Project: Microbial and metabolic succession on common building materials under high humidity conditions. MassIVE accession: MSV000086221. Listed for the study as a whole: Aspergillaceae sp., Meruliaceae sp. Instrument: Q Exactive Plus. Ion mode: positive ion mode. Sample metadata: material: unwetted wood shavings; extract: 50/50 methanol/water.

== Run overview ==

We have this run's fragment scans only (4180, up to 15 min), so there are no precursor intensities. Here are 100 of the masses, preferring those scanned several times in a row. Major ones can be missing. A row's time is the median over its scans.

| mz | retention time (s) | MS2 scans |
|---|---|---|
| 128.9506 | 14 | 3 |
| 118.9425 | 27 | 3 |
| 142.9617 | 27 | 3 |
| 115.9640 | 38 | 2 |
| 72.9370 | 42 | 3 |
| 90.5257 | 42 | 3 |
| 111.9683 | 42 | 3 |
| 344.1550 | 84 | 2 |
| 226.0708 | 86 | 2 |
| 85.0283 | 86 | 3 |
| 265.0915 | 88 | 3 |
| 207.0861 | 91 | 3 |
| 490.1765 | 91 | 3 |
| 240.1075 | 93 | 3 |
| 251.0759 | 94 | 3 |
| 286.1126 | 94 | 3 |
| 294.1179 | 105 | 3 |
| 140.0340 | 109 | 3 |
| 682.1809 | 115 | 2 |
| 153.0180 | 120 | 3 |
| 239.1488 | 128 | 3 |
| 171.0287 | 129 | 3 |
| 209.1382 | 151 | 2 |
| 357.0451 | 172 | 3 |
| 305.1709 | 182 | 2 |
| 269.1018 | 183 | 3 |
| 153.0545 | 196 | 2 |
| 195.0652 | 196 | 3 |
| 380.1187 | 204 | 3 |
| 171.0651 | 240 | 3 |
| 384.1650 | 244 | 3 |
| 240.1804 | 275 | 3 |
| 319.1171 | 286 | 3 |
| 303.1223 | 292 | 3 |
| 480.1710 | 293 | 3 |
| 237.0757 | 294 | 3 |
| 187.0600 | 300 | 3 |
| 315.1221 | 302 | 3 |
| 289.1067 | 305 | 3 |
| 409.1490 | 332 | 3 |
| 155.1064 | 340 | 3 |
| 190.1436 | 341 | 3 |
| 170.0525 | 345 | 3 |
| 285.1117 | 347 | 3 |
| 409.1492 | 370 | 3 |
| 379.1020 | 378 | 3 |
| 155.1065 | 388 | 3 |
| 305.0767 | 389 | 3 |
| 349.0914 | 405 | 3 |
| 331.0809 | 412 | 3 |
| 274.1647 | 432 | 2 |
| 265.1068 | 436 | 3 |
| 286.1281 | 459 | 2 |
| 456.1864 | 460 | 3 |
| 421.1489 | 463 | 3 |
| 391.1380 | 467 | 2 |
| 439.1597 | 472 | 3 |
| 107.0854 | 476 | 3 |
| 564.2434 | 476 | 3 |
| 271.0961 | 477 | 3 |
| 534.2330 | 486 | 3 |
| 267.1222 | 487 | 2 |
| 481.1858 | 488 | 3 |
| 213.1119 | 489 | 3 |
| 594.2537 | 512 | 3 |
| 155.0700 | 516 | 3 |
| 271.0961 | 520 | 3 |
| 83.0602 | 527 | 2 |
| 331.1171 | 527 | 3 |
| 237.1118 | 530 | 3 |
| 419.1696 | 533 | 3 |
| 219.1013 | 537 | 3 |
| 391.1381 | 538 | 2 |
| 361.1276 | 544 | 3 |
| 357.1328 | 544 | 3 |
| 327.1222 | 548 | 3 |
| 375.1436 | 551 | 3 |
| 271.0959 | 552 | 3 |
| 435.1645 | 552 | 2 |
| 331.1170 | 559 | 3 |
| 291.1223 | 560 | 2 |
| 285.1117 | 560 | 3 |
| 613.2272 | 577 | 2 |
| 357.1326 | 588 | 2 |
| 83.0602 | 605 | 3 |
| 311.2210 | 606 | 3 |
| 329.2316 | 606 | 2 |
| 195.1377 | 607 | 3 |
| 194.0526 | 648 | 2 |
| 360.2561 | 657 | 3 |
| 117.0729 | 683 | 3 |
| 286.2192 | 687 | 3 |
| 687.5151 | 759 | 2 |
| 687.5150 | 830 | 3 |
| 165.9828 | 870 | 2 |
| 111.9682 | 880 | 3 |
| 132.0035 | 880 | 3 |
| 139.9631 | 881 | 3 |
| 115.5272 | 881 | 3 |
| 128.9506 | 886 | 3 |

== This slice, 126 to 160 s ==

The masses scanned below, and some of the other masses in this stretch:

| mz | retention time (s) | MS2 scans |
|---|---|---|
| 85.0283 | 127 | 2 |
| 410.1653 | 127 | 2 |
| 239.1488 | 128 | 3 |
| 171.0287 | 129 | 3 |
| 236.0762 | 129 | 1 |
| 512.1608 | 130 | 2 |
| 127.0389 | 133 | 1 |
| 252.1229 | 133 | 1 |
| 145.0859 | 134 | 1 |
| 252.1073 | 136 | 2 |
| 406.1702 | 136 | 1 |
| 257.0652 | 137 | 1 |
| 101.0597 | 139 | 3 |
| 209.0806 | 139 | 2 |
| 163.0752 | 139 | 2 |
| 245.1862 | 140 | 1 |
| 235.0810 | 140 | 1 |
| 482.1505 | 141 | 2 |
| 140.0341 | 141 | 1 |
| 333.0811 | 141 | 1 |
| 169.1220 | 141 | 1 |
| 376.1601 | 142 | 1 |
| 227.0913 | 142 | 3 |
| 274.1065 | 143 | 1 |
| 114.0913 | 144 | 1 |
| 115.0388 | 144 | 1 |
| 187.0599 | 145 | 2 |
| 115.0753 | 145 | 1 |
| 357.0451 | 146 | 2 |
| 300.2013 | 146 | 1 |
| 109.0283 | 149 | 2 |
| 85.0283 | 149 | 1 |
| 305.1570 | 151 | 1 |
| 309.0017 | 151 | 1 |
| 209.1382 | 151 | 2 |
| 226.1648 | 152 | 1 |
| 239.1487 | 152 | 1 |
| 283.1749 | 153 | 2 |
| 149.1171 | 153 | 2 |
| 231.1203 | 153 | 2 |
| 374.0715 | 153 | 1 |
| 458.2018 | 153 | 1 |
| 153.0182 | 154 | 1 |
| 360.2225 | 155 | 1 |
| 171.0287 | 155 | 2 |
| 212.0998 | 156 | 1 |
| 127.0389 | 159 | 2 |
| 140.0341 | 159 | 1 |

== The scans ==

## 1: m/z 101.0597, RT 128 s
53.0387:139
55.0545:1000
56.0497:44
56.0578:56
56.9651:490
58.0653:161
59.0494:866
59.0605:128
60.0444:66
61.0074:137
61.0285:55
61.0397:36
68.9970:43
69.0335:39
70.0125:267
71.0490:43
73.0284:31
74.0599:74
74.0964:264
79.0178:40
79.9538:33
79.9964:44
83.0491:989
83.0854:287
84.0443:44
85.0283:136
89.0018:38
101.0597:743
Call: Ion formula C5H9O2+; adduct and structure open. May be an in-source fragment. (p = 1.00).
Peak formulas, by exact mass:
53.0387 C4H5+ (loss of CH4O2)
55.0545 C4H7+ (loss of CH2O2)
59.0494 C3H7O+ (loss of C2H2O)
61.0285 C2H5O2+ (loss of C3H4)
71.0490 C4H7O+ (loss of CH2O)
83.0491 C5H7O+ (loss of H2O)
85.0283 C4H5O2+ (loss of CH4)
101.0597 C5H9O2+ precursor

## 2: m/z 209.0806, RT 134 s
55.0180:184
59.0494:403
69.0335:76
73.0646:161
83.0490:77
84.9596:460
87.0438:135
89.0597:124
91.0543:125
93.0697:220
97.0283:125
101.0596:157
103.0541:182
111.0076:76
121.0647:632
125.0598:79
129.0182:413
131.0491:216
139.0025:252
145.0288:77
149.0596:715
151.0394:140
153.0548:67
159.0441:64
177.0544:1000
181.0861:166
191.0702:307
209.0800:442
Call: Ion formula C11H13O4+; adduct and structure open. (p = 1.00).
Peak formulas, by exact mass:
55.0180 C3H3O+
59.0494 C3H7O+
69.0335 C4H5O+
73.0646 C4H9O+
83.0490 C5H7O+
87.0438 C4H7O2+
89.0597 C4H9O2+
91.0543 C7H7+
93.0697 C7H9+
97.0283 C5H5O2+
101.0596 C5H9O2+
103.0541 C8H7+
111.0076 C5H3O3+ (loss of C6H10O)
121.0647 C8H9O+ (loss of C3H4O3)
125.0598 C7H9O2+ (loss of C4H4O2)
129.0182 C5H5O4+ (loss of C6H8)
131.0491 C9H7O+ (loss of C2H6O3)
145.0288 C9H5O2+
149.0596 C9H9O2+ (loss of C2H4O2)
151.0394 C8H7O3+ (loss of C3H6O)
153.0548 C8H9O3+ (loss of C3H4O)
159.0441 C10H7O2+
177.0544 C10H9O3+ (loss of CH4O)
181.0861 C10H13O3+ (loss of CO)
191.0702 C11H11O3+ (loss of H2O)
209.0800 C11H13O4+ precursor

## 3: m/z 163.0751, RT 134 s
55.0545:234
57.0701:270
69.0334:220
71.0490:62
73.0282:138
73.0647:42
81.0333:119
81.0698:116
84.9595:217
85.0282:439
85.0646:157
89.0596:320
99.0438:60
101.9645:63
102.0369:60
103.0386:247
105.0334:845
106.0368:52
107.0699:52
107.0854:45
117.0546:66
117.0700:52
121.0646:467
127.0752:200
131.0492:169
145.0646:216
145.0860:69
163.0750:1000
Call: Ion formula C10H11O2+; adduct and structure open. (p = 1.00).
Peak formulas, by exact mass:
55.0545 C4H7+
69.0334 C4H5O+ (loss of C6H6O)
71.0490 C4H7O+ (loss of C6H4O)
73.0282 C3H5O2+ (loss of C7H6)
81.0333 C5H5O+ (loss of C5H6O)
81.0698 C6H9+ (loss of C4H2O2)
85.0282 C4H5O2+ (loss of C6H6)
99.0438 C5H7O2+ (loss of C5H4)
105.0334 C7H5O+ (loss of C3H6O)
107.0854 C8H11+ (loss of C2O2)
117.0700 C9H9+ (loss of CH2O2)
121.0646 C8H9O+ (loss of C2H2O)
131.0492 C9H7O+ (loss of CH4O)
145.0646 C10H9O+ (loss of H2O)
163.0750 C10H11O2+ precursor

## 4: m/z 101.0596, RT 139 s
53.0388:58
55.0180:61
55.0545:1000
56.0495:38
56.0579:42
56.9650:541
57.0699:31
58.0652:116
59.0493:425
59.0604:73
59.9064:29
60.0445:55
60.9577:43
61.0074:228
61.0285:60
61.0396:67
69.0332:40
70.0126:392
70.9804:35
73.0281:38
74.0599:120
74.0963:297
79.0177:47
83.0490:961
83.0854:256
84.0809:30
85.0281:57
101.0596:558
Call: Ion formula C5H9O2+; adduct and structure open. May be an in-source fragment. (p = 1.00).
Peak formulas, by exact mass:
53.0388 C4H5+ (loss of CH4O2)
55.0180 C3H3O+ (loss of C2H6O)
55.0545 C4H7+ (loss of CH2O2)
59.0493 C3H7O+ (loss of C2H2O)
61.0285 C2H5O2+ (loss of C3H4)
83.0490 C5H7O+ (loss of H2O)
85.0281 C4H5O2+ (loss of CH4)
101.0596 C5H9O2+ precursor

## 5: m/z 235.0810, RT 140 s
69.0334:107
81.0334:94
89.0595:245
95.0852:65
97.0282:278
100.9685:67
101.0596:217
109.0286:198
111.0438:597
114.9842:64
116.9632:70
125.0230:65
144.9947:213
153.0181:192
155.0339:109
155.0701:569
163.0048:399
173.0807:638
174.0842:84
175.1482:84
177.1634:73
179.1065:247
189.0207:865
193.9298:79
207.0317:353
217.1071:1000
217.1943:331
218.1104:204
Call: Ion C9H15O7+, likely [M+H]+ of C9H14O7; structure open.

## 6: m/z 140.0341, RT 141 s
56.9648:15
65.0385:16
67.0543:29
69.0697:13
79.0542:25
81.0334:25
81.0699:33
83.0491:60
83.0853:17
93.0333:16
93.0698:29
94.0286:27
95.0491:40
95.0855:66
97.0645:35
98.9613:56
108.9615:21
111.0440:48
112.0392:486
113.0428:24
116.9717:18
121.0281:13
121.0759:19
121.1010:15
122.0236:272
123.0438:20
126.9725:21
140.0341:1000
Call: Ion C6H6NO3+, likely [M+H]+ of C6H5NO3; structure open. (p = 0.99).
Chance of each structure for C6H5NO3 [M+H]+:
0.16 5-Hydroxypicolinic acid, O=C(O)c1ccc(O)cn1
0.03 2-oxo-3H-pyridine-6-carboxylic acid, O=C1CC=CC(C(=O)O)=N1
0.81 none of these
Peak formulas, by exact mass:
81.0334 C5H5O+ (loss of CHNO2)
94.0286 C5H4NO+ (loss of CH2O2)
112.0392 C5H6NO2+ (loss of CO)
122.0236 C6H4NO2+ (loss of H2O)
140.0341 C6H6NO3+ precursor

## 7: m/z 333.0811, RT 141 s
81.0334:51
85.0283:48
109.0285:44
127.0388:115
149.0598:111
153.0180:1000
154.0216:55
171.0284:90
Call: Ion C13H17O10+, likely [M+H]+ of C13H16O10; structure open. (p = 0.98).
Peak formulas, by exact mass:
81.0334 C5H5O+
85.0283 C4H5O2+
109.0285 C6H5O2+
127.0388 C6H7O3+
149.0598 C9H9O2+
153.0180 C7H5O4+
171.0284 C7H7O5+

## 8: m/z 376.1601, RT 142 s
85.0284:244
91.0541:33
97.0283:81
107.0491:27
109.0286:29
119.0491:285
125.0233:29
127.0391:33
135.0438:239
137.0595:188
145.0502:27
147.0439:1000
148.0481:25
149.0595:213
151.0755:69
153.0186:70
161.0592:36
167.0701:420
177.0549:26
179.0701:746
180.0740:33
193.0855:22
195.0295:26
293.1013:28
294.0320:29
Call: Ion C16H26NO9+, likely [M+NH4]+ of C16H22O9; structure open. (p = 0.99).
Chance of each structure for C16H22O9 [M+NH4]+:
0.04 COc1cc(C2OC3OC(CO)C(O)C(O)C3OC2CO)ccc1O
0.04 COc1cc(C2OC2CO)ccc1OC1OC(CO)C(O)C(O)C1O (in silico)
0.03 COc1cc(C2OC3C(OC2CO)OC(CO)C(O)C3O)ccc1O
0.89 none of these
Peak formulas, by exact mass:
85.0284 C4H5O2+
97.0283 C5H5O2+
119.0491 C8H7O+
135.0438 C8H7O2+
137.0595 C8H9O2+
147.0439 C9H7O2+
149.0595 C9H9O2+
151.0755 C9H11O2+
153.0186 C7H5O4+
167.0701 C9H11O3+
179.0701 C10H11O3+

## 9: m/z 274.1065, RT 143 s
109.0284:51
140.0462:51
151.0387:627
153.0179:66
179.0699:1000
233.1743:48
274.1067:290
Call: Level 4: C15H15NO4 | [M+H]+.
Peak formulas, by exact mass:
109.0284 C6H5O2+
151.0387 C8H7O3+
153.0179 C7H5O4+
179.0699 C10H11O3+ (loss of C5H5NO)
274.1067 C15H16NO4+ precursor

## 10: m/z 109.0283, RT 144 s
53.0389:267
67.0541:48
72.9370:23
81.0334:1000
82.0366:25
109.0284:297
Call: Ion formula C6H5O2+; adduct and structure open. (p = 1.00).
Peak formulas, by exact mass:
53.0389 C4H5+ (loss of C2O2)
81.0334 C5H5O+ (loss of CO)
109.0284 C6H5O2+ precursor

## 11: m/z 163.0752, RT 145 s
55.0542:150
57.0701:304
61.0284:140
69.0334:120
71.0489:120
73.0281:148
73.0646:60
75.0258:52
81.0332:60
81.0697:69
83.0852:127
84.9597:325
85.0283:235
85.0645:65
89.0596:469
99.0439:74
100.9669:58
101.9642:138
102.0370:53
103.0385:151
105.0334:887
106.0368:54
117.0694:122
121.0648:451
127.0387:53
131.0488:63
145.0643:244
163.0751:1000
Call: Ion formula C10H11O2+; adduct and structure open. (p = 1.00).
Peak formulas, by exact mass:
55.0542 C4H7+
61.0284 C2H5O2+
69.0334 C4H5O+ (loss of C6H6O)
71.0489 C4H7O+ (loss of C6H4O)
73.0281 C3H5O2+ (loss of C7H6)
81.0332 C5H5O+ (loss of C5H6O)
81.0697 C6H9+ (loss of C4H2O2)
85.0283 C4H5O2+ (loss of C6H6)
99.0439 C5H7O2+ (loss of C5H4)
105.0334 C7H5O+ (loss of C3H6O)
117.0694 C9H9+ (loss of CH2O2)
121.0648 C8H9O+ (loss of C2H2O)
131.0488 C9H7O+ (loss of CH4O)
145.0643 C10H9O+ (loss of H2O)
163.0751 C10H11O2+ precursor

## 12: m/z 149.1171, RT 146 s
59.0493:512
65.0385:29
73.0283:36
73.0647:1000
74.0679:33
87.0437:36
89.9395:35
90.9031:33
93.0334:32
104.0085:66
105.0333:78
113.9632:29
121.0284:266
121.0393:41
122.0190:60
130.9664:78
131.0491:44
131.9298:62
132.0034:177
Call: Ion C7H17O3+, likely [M+H]+ of C7H16O3; structure open. (p = 0.96). Class: Organooxygen compounds.
Peak formulas, by exact mass:
59.0493 C3H7O+ (loss of C4H10O2)
73.0647 C4H9O+ (loss of C3H8O2)

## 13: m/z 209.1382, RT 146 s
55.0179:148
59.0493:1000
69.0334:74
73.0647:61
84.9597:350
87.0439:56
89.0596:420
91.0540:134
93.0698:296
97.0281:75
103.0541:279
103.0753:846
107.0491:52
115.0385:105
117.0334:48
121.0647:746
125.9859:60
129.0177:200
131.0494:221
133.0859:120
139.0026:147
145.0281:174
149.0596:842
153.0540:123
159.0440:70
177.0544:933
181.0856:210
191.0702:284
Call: Ion C9H21O5+, likely [M+H]+ of C9H20O5; structure open. (p = 0.99).
Chance of each structure for C9H20O5 [M+H]+:
0.30 COCCOCCOCCOCCO
0.70 none of these
Peak formulas, by exact mass:
55.0179 C3H3O+
59.0493 C3H7O+
69.0334 C4H5O+
73.0647 C4H9O+
87.0439 C4H7O2+
89.0596 C4H9O2+
91.0540 C7H7+
93.0698 C7H9+
97.0281 C5H5O2+
103.0541 C8H7+
103.0753 C5H11O2+
107.0491 C7H7O+
121.0647 C8H9O+
133.0859 C6H13O3+ (loss of C3H8O2)

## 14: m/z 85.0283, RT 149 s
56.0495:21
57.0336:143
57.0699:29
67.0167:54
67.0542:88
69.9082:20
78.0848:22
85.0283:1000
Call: Ion C4H5O2+, likely [M+H]+ of C4H4O2; structure open.

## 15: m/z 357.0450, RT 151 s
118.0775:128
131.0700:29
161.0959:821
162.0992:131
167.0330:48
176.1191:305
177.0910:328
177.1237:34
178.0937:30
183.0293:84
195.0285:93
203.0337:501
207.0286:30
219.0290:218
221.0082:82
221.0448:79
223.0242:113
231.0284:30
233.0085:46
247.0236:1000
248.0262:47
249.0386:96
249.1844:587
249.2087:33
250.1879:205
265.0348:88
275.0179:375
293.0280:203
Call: Likely Chebulic acid, O=C(O)CC(C(=O)O)C1c2c(cc(O)c(O)c2O)C(=O)OC1C(=O)O or a close isomer (C14H12O11, [M+H]+). (p = 0.74).
Chance of each structure for C14H12O11 [M+H]+:
0.18 Chebulic acid, O=C(O)CC(C(=O)O)C1c2c(cc(O)c(O)c2O)C(=O)OC1C(=O)O
0.08 O=COC1OC(=O)c2cc(O)c(O)c(O)c2C1C(CC(=O)O)C(=O)O
0.08 O=COC(CC(=O)O)C1c2c(cc(O)c(O)c2O)C(=O)OC1C(=O)O
0.66 none of these
Peak formulas, by exact mass:
118.0775 C9H10+•
167.0330 C8H7O4+
183.0293 C8H7O5+
195.0285 C9H7O5+
203.0337 C11H7O4+
219.0290 C11H7O5+
221.0448 C11H9O5+
223.0242 C10H7O6+
247.0236 C12H7O6+
249.0386 C12H9O6+
265.0348 C12H9O7+ (loss of C2H4O4)
275.0179 C13H7O7+
293.0280 C13H9O8+ (loss of CH2O2 + H2O)

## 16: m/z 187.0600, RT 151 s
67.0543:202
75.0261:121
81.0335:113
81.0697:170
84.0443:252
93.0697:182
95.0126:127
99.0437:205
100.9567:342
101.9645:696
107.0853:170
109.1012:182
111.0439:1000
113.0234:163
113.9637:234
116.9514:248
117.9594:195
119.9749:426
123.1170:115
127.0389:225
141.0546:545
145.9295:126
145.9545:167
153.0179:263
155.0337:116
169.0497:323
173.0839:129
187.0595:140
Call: Ion C8H11O5+, likely [M+H]+ of C8H10O5; structure open. (p = 0.95).
Chance of each structure for C8H10O5 [M+H]+:
0.07 4R-Talactone B, COC(=O)CC1=C(O)C(=O)OC1C
0.05 COC(=O)CC1(OC)C=CC(=O)O1 (in silico)
0.88 none of these
Peak formulas, by exact mass:
67.0543 C5H7+
81.0335 C5H5O+
81.0697 C6H9+
95.0126 C5H3O2+ (loss of C3H8O3)
99.0437 C5H7O2+ (loss of C3H4O3)
111.0439 C6H7O2+ (loss of C2H4O3)
113.0234 C5H5O3+ (loss of C3H6O2)
127.0389 C6H7O3+ (loss of C2H4O2)
141.0546 C7H9O3+ (loss of CH2O2)
153.0179 C7H5O4+
155.0337 C7H7O4+ (loss of CH4O)
169.0497 C8H9O4+ (loss of H2O)
187.0595 C8H11O5+ precursor

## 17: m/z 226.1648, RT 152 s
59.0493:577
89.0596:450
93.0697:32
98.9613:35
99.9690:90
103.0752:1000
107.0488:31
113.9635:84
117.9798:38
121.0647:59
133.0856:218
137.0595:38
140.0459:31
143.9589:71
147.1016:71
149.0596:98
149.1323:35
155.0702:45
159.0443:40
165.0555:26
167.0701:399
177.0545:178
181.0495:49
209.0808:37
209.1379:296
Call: Appears at about the same time as scan 13, and the two masses fit one molecule, C9H20O5, as [M+H]+ there and [M+NH4]+ here. [M+NH4]+ of C9H20O5, probably COCCOCCOCCOCCO. (p = 0.78).
Chance of each structure for C9H20O5 [M+NH4]+:
0.78 COCCOCCOCCOCCO
0.22 none of these
Peak formulas, by exact mass:
59.0493 C3H7O+
89.0596 C4H9O2+
103.0752 C5H11O2+ (*CCOCCOC)
121.0647 C8H9O+
133.0856 C6H13O3+
147.1016 C7H15O3+ (*CCOCCOCCOC)
209.1379 C9H21O5+ (loss of NH3)

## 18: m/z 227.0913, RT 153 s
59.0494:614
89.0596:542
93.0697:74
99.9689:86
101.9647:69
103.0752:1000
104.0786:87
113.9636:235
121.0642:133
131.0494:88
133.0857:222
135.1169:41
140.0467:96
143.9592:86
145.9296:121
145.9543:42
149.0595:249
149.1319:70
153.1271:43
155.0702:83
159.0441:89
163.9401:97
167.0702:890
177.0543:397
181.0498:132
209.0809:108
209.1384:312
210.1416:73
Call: Ion C11H15O5+, likely [M+H]+ of C11H14O5; structure open. (p = 0.99).
Peak formulas, by exact mass:
59.0494 C3H7O+
89.0596 C4H9O2+
93.0697 C7H9+
103.0752 C5H11O2+
121.0642 C8H9O+
131.0494 C9H7O+
149.0595 C9H9O2+ (loss of C2H6O3)
155.0702 C8H11O3+ (loss of C3H4O2)
159.0441 C10H7O2+
167.0702 C9H11O3+ (loss of C2H4O2)
177.0543 C10H9O3+
181.0498 C9H9O4+ (loss of C2H6O)
209.0809 C11H13O4+ (loss of H2O)

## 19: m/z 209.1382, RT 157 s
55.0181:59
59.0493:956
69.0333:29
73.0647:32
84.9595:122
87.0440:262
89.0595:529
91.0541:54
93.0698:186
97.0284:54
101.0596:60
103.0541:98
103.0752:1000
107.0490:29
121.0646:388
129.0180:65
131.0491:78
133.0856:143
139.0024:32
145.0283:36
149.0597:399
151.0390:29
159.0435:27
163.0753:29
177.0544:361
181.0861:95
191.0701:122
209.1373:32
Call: Elutes with scan 17, and together they fit one molecule, C9H20O5, as [M+NH4]+ there and [M+H]+ here. That would make the ion C9H21O5+.
Chance of each structure for C9H20O5 [M+H]+:
0.49 COCCOCCOCCOCCO
0.51 none of these
Peak formulas, by exact mass:
55.0181 C3H3O+
59.0493 C3H7O+
87.0440 C4H7O2+
89.0595 C4H9O2+
91.0541 C7H7+
93.0698 C7H9+
97.0284 C5H5O2+
101.0596 C5H9O2+
103.0541 C8H7+
103.0752 C5H11O2+
121.0646 C8H9O+
133.0856 C6H13O3+ (loss of C3H8O2)
209.1373 C9H21O5+ precursor

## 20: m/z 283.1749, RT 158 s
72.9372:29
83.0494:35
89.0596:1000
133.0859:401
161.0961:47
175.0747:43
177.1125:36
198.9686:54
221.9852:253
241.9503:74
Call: [M+H]+ of C12H26O7: Hexaethylene glycol, OCCOCCOCCOCCOCCOCCO. (p = 0.91).
Chance of each structure for C12H26O7 [M+H]+:
0.91 Hexaethylene glycol, OCCOCCOCCOCCOCCOCCO
0.09 none of these
Peak formulas, by exact mass:
89.0596 C4H9O2+ (*CCOCCO)
133.0859 C6H13O3+ (*CCOCCOCCO)

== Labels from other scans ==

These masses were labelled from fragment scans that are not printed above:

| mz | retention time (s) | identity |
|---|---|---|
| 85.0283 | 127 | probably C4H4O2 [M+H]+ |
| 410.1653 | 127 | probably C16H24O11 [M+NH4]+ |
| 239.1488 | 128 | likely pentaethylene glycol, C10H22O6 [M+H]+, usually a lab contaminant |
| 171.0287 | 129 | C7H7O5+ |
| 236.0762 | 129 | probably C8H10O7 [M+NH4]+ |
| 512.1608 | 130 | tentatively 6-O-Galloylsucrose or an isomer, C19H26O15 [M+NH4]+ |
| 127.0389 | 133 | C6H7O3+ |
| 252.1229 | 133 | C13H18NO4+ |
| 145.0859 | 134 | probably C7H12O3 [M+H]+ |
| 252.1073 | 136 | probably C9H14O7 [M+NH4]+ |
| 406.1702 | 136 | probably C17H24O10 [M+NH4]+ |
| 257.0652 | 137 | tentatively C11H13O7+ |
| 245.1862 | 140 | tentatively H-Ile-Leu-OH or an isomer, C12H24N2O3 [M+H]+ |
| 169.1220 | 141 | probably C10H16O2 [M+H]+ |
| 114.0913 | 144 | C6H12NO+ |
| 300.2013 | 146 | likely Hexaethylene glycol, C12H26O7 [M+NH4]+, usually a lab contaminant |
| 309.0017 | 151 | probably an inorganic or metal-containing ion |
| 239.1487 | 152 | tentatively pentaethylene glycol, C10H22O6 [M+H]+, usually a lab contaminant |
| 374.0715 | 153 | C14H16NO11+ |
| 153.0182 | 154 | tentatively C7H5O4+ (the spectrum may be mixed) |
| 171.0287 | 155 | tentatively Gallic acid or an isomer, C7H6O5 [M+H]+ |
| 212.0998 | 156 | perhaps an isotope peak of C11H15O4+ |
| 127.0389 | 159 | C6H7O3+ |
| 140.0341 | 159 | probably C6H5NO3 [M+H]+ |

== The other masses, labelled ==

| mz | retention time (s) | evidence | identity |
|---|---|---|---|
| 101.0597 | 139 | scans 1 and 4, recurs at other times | C5H9O2+ (perhaps background, or a peak's tail) |
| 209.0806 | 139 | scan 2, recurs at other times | C11H13O4+ (perhaps background, or a peak's tail) |
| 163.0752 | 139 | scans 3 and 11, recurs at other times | C10H11O2+ (perhaps background, or a peak's tail) |
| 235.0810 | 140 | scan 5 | probably C9H14O7 [M+H]+ |
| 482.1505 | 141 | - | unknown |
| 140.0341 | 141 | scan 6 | probably C6H5NO3 [M+H]+ |
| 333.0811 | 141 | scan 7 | probably C13H16O10 [M+H]+ |
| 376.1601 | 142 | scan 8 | probably C16H22O9 [M+NH4]+ |
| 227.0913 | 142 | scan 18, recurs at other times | probably C11H14O5 [M+H]+ (perhaps background, or a peak's tail) |
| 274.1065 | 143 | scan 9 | probably C15H15NO4 [M+H]+ |
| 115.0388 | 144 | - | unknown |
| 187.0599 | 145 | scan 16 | probably C8H10O5 [M+H]+ |
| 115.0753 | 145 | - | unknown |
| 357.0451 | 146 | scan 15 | likely Chebulic acid or an isomer, C14H12O11 [M+H]+ |
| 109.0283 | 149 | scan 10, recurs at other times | C6H5O2+ (perhaps background, or a peak's tail) |
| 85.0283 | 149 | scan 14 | probably C4H4O2 [M+H]+ |
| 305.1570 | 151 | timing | probably [M+Na]+ of the molecule that gives 283.1749 (Hexaethylene glycol), usually a lab contaminant |
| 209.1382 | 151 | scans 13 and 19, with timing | probably [M+H]+ of the molecule that gives 226.1648 (likely COCCOCCOCCOCCO), usually a lab contaminant |
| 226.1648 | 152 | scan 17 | likely COCCOCCOCCOCCO, C9H20O5 [M+NH4]+, usually a lab contaminant |
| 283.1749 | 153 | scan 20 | Hexaethylene glycol, C12H26O7 [M+H]+, usually a lab contaminant |
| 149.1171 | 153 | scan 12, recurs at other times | probably C7H16O3 [M+H]+ (perhaps background, or a peak's tail) |
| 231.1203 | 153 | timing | probably [M+Na]+ of the molecule that gives 226.1648 (likely COCCOCCOCCOCCO), usually a lab contaminant |
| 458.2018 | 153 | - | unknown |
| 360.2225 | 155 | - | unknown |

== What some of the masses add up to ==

- At 152 s, 3 masses probably come from one molecule, likely COCCOCCOCCOCCO (C9H20O5), usually a lab contaminant: 226.1648 [M+NH4]+, 209.1382 [M+H]+ and 231.1203 [M+Na]+.
- At 153 s, 2 masses probably come from one molecule, Hexaethylene glycol (C12H26O7), usually a lab contaminant: 283.1749 [M+H]+ and 305.1570 [M+Na]+.